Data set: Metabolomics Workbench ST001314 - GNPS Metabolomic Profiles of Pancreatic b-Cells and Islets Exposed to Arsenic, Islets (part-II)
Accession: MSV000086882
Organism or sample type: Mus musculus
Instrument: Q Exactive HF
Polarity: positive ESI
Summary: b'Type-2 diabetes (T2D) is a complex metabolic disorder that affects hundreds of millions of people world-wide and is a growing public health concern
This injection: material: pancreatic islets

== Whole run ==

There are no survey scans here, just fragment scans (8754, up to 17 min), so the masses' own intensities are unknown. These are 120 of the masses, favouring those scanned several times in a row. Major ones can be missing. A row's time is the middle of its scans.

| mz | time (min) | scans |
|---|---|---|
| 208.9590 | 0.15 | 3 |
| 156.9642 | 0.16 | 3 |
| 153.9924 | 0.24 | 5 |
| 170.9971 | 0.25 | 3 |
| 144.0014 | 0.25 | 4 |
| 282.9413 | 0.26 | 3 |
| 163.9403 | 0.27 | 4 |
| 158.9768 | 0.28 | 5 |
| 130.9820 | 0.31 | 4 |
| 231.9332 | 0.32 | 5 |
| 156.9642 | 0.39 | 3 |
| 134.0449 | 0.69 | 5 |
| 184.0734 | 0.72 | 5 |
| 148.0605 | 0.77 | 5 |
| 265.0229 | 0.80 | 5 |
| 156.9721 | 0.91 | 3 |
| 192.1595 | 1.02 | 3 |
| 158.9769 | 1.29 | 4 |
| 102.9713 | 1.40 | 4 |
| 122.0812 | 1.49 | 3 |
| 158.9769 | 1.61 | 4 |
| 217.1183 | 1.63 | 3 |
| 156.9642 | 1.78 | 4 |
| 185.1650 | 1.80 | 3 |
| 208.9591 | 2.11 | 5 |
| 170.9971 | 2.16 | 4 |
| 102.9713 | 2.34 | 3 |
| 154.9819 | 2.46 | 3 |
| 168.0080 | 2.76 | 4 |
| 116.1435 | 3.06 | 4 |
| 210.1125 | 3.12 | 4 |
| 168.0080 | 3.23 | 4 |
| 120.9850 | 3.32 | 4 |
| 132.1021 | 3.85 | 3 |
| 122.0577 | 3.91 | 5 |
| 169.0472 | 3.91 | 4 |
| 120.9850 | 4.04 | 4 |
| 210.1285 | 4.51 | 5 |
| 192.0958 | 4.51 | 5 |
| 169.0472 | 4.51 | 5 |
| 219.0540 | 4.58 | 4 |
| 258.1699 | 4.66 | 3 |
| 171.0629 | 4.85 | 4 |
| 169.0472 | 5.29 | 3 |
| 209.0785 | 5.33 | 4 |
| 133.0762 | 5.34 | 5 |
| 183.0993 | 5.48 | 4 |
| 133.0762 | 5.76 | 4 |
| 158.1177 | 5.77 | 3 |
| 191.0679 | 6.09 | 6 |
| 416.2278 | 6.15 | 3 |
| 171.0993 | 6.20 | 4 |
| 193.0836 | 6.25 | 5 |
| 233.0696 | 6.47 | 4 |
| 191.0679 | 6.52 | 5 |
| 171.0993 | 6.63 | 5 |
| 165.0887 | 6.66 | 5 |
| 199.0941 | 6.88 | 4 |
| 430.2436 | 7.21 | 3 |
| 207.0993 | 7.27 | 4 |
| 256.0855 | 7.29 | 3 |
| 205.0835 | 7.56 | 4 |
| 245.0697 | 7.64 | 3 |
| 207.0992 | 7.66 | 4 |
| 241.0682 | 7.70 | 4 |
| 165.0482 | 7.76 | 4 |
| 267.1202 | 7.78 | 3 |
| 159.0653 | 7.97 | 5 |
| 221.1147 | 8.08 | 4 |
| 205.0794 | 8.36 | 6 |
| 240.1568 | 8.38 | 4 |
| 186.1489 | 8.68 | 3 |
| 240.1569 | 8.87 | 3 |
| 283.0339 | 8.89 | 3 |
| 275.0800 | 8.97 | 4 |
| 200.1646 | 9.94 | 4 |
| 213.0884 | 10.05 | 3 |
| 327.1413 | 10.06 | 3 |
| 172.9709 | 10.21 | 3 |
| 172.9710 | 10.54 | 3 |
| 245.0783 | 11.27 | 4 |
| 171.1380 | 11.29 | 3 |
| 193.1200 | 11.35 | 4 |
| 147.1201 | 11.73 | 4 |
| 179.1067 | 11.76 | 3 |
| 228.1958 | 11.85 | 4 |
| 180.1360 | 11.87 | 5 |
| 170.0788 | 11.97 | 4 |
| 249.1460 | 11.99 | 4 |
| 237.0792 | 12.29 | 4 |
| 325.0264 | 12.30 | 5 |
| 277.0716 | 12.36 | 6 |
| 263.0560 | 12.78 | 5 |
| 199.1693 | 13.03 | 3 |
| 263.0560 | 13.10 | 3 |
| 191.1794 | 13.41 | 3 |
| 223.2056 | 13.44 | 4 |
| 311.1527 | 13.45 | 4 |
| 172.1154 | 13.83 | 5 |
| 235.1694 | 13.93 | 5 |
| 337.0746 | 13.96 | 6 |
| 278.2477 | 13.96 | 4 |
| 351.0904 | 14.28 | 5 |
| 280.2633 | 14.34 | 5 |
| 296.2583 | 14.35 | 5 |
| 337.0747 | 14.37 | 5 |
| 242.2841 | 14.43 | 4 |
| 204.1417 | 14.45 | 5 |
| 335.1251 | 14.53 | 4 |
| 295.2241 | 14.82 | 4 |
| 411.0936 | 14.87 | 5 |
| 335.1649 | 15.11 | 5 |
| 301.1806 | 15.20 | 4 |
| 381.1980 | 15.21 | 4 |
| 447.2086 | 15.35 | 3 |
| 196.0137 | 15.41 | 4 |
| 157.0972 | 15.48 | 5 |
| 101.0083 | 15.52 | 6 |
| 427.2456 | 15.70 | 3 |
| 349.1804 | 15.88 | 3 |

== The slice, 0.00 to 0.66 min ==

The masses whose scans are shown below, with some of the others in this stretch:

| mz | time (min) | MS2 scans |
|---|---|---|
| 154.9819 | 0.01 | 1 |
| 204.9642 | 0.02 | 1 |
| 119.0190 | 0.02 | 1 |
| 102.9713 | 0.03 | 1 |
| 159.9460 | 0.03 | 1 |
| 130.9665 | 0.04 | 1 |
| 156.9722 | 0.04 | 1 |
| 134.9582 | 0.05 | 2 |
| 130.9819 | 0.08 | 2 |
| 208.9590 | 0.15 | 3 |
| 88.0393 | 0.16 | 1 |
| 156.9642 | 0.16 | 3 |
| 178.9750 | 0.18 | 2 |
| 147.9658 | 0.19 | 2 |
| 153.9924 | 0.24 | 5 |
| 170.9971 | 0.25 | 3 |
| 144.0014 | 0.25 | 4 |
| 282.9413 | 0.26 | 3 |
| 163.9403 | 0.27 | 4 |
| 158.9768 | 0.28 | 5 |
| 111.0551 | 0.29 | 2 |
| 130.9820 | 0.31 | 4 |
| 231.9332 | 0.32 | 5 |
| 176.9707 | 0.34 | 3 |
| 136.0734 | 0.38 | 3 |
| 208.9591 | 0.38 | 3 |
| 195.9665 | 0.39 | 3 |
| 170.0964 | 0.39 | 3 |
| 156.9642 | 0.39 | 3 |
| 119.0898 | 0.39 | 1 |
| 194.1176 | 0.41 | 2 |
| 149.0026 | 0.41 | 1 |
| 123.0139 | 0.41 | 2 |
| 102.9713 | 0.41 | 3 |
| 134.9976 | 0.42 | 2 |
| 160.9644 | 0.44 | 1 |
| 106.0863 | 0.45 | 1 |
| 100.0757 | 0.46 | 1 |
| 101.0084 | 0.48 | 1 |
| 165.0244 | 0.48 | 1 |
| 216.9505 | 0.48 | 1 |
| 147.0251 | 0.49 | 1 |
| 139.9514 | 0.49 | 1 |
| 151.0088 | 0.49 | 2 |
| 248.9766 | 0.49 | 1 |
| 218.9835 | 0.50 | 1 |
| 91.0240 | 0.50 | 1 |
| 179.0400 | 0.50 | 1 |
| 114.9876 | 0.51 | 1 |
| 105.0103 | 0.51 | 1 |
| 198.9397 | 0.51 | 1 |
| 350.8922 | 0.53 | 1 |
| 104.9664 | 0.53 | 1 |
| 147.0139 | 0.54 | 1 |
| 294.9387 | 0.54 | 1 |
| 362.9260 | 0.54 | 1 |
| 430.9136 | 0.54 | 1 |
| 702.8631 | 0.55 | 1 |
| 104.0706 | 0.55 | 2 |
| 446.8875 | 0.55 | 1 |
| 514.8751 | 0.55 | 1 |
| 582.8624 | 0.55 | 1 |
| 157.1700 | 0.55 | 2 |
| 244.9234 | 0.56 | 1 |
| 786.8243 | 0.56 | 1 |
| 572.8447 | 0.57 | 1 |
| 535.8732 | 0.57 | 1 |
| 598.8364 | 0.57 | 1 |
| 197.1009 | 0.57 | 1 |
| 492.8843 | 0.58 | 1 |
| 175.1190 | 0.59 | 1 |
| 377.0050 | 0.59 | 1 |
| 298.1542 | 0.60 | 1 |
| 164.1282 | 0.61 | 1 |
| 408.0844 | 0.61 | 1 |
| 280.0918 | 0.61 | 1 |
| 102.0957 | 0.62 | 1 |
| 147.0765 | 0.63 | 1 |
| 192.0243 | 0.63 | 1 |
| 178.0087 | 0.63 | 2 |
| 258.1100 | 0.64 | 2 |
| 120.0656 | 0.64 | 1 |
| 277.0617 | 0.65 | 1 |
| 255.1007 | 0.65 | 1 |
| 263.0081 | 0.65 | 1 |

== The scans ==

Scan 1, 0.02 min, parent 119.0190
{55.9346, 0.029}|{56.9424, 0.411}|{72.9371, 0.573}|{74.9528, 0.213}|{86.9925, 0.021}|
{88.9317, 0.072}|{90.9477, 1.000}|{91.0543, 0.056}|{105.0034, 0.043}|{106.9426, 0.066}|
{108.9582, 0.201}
Likely inorganic or metal-containing ion. Estimated probability 0.80.

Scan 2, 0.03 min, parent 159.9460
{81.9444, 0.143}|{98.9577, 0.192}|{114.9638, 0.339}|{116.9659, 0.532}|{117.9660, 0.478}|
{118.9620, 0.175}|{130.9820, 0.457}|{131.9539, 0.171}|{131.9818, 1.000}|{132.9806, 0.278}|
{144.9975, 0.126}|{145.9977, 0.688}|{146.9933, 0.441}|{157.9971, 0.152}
Likely inorganic or metal-containing ion. Estimated probability 0.80.

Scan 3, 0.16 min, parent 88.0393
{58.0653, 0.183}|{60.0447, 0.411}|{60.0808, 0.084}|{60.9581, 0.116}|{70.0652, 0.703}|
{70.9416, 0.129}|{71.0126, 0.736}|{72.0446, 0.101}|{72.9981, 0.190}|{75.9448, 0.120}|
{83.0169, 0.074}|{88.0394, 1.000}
Mass differences fit NH3 to 71.0126, CO to 60.0447. Ion C3H6NO2+, likely [M+H]+ of C3H5NO2; structure open.

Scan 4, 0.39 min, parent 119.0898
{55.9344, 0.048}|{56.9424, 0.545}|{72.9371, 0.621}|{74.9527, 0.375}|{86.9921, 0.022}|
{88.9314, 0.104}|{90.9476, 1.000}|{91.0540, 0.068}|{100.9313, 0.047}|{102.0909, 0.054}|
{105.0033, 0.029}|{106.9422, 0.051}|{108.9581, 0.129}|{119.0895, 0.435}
No confident formula. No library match.

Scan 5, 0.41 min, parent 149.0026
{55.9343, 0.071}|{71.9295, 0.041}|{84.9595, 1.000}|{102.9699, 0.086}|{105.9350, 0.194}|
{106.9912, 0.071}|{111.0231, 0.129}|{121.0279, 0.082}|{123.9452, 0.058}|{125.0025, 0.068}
Reads as calcium adduct ion (CaC5H5N2O+). Estimated probability 0.62.

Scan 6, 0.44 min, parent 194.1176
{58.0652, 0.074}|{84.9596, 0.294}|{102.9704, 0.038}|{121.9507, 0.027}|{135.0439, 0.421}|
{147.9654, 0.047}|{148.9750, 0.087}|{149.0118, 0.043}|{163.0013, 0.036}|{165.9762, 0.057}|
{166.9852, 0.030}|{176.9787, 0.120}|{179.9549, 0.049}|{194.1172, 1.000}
Mass differences fit C3H9N to 135.0439. Ion C11H16NO2+, likely [M+H]+ of C11H15NO2; structure open.

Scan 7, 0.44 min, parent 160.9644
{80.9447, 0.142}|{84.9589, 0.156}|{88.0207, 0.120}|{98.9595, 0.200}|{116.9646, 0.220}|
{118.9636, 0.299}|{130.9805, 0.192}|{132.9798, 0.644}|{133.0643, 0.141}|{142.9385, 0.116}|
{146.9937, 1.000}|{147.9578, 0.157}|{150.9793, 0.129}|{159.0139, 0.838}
Likely inorganic or metal-containing ion. Estimated probability 0.80.

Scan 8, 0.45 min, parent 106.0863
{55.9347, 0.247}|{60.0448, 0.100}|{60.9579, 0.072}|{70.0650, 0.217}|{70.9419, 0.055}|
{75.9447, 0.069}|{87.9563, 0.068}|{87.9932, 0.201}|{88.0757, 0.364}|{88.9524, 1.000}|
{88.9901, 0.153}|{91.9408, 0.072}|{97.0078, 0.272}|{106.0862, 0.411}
Mass differences fit H2O to 88.0757, 2 H2O to 70.0650. Composition C4H12NO2+; not identified further. Much of the strong signal is not assigned to this ion.

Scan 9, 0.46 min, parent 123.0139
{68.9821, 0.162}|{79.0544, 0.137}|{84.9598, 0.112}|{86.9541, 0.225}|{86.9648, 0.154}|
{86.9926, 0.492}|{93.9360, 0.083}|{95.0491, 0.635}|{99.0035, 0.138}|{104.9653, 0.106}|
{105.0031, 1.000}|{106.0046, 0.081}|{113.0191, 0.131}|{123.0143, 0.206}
Mass differences fit H2O to 105.0031, 2 H2O to 86.9926, 3 H2O to 68.9821. No confident formula. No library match.

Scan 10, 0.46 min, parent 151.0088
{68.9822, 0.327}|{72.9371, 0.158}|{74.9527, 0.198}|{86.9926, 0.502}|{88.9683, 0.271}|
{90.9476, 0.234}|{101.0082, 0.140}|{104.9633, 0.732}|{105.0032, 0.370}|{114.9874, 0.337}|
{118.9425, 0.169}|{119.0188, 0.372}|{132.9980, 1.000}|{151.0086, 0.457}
Reads as magnesium adduct ion (MgC2H7O6+). Estimated probability 0.72.

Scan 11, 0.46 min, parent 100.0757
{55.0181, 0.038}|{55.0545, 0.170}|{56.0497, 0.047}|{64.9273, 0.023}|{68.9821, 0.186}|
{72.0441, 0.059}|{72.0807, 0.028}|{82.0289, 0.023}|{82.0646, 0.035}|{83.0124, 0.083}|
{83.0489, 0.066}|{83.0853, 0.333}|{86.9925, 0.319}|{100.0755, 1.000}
Mass differences fit NH3 to 83.0489, C2H4 to 72.0441, CH3NO to 55.0545, C2H7N to 55.0181. Composition C5H10NO+; not identified further.

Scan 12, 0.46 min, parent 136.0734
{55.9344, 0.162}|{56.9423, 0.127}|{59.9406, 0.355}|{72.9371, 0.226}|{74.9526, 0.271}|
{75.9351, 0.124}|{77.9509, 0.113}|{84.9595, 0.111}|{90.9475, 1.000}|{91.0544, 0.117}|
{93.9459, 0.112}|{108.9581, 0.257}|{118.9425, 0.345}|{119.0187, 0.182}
Likely inorganic or metal-containing ion. Estimated probability 0.80.

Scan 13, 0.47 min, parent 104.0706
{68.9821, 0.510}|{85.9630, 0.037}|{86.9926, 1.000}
Ion formula probably C4H10NO2+. Much of the strong signal is not assigned to this ion.

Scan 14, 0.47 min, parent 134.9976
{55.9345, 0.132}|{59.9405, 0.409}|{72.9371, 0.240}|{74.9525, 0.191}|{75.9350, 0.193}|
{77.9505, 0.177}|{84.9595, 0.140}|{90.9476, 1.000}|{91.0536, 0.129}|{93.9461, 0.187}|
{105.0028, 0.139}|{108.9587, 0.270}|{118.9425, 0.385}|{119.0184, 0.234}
Likely inorganic or metal-containing ion. Estimated probability 0.80.

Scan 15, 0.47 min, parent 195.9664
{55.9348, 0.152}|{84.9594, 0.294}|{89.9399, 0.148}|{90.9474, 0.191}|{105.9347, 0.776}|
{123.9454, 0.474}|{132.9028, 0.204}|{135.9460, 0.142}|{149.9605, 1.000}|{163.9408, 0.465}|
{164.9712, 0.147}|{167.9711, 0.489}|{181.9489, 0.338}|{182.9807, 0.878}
Likely inorganic or metal-containing ion. Estimated probability 0.80.

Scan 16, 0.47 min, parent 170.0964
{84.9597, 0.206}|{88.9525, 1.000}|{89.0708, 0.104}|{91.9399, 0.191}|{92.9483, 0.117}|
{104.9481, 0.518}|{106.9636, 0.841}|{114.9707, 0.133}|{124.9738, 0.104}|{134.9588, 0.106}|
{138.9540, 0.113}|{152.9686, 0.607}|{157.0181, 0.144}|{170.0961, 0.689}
Ion formula probably C12H12N+. Much of the strong signal is not assigned to this ion.

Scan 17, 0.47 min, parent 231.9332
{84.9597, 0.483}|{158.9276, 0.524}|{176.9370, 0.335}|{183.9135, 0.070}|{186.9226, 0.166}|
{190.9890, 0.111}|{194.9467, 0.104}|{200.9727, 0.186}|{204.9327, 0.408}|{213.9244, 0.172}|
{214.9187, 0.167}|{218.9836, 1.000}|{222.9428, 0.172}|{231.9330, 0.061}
Likely inorganic or metal-containing ion. Estimated probability 0.80.

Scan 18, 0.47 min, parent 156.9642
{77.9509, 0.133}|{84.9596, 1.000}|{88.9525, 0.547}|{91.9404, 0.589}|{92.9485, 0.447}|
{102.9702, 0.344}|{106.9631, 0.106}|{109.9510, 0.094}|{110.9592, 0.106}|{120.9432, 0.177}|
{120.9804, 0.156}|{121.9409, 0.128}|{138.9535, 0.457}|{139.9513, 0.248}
Likely inorganic or metal-containing ion. Estimated probability 0.80.

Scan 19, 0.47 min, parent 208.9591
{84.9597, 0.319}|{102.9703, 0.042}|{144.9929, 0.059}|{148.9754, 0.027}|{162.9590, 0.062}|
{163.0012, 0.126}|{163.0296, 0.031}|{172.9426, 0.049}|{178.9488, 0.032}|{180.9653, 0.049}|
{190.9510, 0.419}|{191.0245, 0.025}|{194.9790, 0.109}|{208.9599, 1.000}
Likely inorganic or metal-containing ion. Estimated probability 0.80.

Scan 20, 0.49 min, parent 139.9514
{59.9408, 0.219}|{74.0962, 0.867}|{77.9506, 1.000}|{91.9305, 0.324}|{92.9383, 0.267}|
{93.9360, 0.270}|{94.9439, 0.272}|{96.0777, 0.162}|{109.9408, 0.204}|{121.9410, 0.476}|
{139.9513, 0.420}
Likely inorganic or metal-containing ion. Estimated probability 0.80.

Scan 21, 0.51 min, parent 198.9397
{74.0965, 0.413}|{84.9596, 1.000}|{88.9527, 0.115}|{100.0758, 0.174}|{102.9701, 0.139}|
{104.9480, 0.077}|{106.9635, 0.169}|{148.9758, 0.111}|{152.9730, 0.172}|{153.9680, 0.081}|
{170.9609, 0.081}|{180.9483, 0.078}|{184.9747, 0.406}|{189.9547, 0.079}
Likely inorganic or metal-containing ion. Estimated probability 0.80.

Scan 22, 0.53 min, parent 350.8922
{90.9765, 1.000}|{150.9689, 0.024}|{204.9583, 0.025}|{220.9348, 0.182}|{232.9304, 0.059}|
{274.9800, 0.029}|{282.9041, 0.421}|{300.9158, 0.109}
Likely inorganic or metal-containing ion. Estimated probability 0.80.

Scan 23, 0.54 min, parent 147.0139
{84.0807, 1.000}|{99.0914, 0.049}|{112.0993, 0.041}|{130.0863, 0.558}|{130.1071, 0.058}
No confident formula. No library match.

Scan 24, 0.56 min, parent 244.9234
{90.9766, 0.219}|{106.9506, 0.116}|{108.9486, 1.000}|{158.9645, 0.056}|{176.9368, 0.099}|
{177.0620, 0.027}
Likely inorganic or metal-containing ion. Estimated probability 0.80.

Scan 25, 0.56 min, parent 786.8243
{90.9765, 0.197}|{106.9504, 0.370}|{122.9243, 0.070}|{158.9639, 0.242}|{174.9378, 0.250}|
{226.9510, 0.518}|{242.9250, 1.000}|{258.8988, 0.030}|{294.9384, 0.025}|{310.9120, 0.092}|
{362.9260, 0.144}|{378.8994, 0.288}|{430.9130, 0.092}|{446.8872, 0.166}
Reads as salt cluster ion (C11H7O18F6Na9K+). Estimated probability 0.91.

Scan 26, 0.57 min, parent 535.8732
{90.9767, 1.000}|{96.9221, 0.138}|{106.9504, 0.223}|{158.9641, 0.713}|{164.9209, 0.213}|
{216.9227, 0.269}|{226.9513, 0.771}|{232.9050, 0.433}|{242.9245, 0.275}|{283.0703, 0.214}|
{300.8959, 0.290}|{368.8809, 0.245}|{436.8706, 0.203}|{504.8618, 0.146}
Likely inorganic or metal-containing ion. Estimated probability 0.80.

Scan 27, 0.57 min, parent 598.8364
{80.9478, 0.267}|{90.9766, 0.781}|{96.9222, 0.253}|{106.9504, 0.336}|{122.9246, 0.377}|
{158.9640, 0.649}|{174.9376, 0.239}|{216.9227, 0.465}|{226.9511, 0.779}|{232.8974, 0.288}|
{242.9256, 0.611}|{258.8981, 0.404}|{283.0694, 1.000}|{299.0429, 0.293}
Likely inorganic or metal-containing ion. Estimated probability 0.65.

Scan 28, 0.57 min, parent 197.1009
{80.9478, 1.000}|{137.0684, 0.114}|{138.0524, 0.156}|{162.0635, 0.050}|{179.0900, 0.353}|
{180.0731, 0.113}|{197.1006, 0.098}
Mass differences fit NH3 to 180.0731, H2O to 179.0900. Composition C6H14N4NaO2+; not identified further. Much of the strong signal is not assigned to this ion.

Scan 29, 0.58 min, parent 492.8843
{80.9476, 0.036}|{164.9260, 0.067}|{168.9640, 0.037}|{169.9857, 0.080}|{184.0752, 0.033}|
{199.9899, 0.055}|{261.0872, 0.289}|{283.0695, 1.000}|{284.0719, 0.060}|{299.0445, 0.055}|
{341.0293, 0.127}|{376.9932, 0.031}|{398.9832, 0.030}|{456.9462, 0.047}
Likely inorganic or metal-containing ion. A better scan would help confirm this. Estimated probability 0.75.

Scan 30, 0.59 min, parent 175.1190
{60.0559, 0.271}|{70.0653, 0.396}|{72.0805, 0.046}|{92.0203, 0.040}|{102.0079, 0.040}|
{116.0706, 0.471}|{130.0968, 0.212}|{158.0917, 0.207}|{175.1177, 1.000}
[M+H]+ of Arginine (C6H14N4O2); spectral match. N=C(N)NCCCC(N)C(=O)O

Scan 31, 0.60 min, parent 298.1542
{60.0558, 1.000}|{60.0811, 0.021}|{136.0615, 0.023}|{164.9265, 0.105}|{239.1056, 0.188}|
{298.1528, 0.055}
Candidate ion formulas, none certain: C17H20N3O2+, score 0.20. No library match.

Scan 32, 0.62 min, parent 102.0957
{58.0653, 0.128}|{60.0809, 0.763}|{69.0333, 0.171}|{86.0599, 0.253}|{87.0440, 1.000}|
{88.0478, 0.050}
No confident formula. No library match.

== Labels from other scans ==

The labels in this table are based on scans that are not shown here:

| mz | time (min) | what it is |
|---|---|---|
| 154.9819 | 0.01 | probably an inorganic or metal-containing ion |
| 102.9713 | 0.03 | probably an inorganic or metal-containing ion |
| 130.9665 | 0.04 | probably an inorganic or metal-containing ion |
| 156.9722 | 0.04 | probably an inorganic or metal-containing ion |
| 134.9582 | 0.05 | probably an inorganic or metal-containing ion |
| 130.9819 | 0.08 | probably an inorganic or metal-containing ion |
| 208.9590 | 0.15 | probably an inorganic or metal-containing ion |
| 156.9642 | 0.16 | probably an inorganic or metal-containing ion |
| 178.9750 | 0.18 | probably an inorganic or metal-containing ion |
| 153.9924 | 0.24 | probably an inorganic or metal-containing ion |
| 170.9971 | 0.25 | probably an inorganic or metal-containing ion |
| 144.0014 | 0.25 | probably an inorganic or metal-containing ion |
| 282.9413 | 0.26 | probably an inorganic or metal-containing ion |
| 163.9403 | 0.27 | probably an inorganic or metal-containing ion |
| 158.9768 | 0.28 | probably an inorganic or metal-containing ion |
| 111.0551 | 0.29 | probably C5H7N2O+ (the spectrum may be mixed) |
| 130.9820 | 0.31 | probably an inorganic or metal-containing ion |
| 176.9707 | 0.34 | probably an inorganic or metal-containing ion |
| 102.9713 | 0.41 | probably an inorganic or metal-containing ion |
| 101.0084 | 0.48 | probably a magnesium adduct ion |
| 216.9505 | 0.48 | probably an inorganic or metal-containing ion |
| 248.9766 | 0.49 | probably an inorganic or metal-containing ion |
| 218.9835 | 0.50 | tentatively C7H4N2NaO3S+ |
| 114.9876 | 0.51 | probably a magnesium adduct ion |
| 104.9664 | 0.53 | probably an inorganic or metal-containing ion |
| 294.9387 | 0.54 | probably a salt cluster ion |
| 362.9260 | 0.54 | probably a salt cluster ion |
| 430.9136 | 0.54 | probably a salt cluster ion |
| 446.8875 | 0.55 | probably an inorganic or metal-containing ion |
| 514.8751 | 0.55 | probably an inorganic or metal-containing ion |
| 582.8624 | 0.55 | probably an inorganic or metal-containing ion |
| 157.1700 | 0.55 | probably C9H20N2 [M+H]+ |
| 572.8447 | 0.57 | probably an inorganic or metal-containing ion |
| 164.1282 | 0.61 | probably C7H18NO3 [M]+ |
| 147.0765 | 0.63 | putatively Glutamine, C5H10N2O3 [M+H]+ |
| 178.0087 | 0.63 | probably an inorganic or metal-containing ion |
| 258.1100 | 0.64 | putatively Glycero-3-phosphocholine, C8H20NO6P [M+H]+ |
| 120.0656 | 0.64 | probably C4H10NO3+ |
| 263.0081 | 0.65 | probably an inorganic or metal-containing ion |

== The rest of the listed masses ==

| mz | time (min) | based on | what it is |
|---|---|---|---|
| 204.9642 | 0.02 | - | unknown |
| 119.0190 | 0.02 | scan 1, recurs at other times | probably an inorganic or metal-containing ion (perhaps background, or a peak's tail) |
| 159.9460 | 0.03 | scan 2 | probably an inorganic or metal-containing ion |
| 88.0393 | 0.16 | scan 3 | probably C3H5NO2 [M+H]+ |
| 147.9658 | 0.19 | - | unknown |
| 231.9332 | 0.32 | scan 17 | probably an inorganic or metal-containing ion |
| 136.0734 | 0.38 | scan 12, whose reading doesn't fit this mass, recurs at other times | unknown (perhaps background, or a peak's tail) |
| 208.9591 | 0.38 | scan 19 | probably an inorganic or metal-containing ion |
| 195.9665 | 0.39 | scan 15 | probably an inorganic or metal-containing ion |
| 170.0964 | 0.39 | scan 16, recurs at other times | tentatively C12H12N+ (the spectrum may be mixed) (perhaps background, or a peak's tail) |
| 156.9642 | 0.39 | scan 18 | probably an inorganic or metal-containing ion |
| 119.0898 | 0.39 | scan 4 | unknown |
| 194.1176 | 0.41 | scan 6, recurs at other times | probably C11H15NO2 [M+H]+ (perhaps background, or a peak's tail) |
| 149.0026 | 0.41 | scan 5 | probably a calcium adduct ion |
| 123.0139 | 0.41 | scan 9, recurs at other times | unknown (perhaps background, or a peak's tail) |
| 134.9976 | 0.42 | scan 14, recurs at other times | probably an inorganic or metal-containing ion (perhaps background, or a peak's tail) |
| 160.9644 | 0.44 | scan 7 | probably an inorganic or metal-containing ion |
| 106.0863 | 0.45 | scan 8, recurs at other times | probably C4H12NO2+ (the spectrum may be mixed) (perhaps background, or a peak's tail) |
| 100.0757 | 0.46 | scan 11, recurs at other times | probably C5H10NO+ (perhaps background, or a peak's tail) |
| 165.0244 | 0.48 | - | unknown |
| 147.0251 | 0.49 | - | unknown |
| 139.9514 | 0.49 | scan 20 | probably an inorganic or metal-containing ion |
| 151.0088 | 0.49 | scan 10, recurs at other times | probably a magnesium adduct ion (perhaps background, or a peak's tail) |
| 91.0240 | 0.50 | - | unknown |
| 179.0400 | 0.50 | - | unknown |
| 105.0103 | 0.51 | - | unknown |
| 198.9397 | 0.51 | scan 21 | probably an inorganic or metal-containing ion |
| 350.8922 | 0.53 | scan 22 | probably an inorganic or metal-containing ion |
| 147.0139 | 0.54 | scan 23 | unknown |
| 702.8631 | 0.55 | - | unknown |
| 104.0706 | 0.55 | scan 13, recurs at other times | tentatively C4H10NO2+ (the spectrum may be mixed) (perhaps background, or a peak's tail) |
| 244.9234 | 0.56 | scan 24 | probably an inorganic or metal-containing ion |
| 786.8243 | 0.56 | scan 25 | probably a salt cluster ion |
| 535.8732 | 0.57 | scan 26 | probably an inorganic or metal-containing ion |
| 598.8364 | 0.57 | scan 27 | probably an inorganic or metal-containing ion |
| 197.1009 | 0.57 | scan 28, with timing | probably [M+Na]+ of the molecule that gives 175.1190 (putatively Arginine) |
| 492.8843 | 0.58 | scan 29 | probably an inorganic or metal-containing ion |
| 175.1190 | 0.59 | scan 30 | putatively Arginine, C6H14N4O2 [M+H]+ |
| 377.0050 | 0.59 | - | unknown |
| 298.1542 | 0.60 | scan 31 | unknown |
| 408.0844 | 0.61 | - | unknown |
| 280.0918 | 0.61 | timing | probably [M+Na]+ of the molecule that gives 258.1100 (putatively Glycero-3-phosphocholine) |
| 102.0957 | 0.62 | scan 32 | unknown |
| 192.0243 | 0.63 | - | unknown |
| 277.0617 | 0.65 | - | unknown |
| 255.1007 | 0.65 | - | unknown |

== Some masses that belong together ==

- At 0.59 min, 2 masses probably come from one molecule, putatively Arginine (C6H14N4O2): 175.1190 [M+H]+ and 197.1009 [M+Na]+.
- At 0.64 min, 2 masses probably come from one molecule, putatively Glycero-3-phosphocholine (C8H20NO6P): 258.1100 [M+H]+ and 280.0918 [M+Na]+.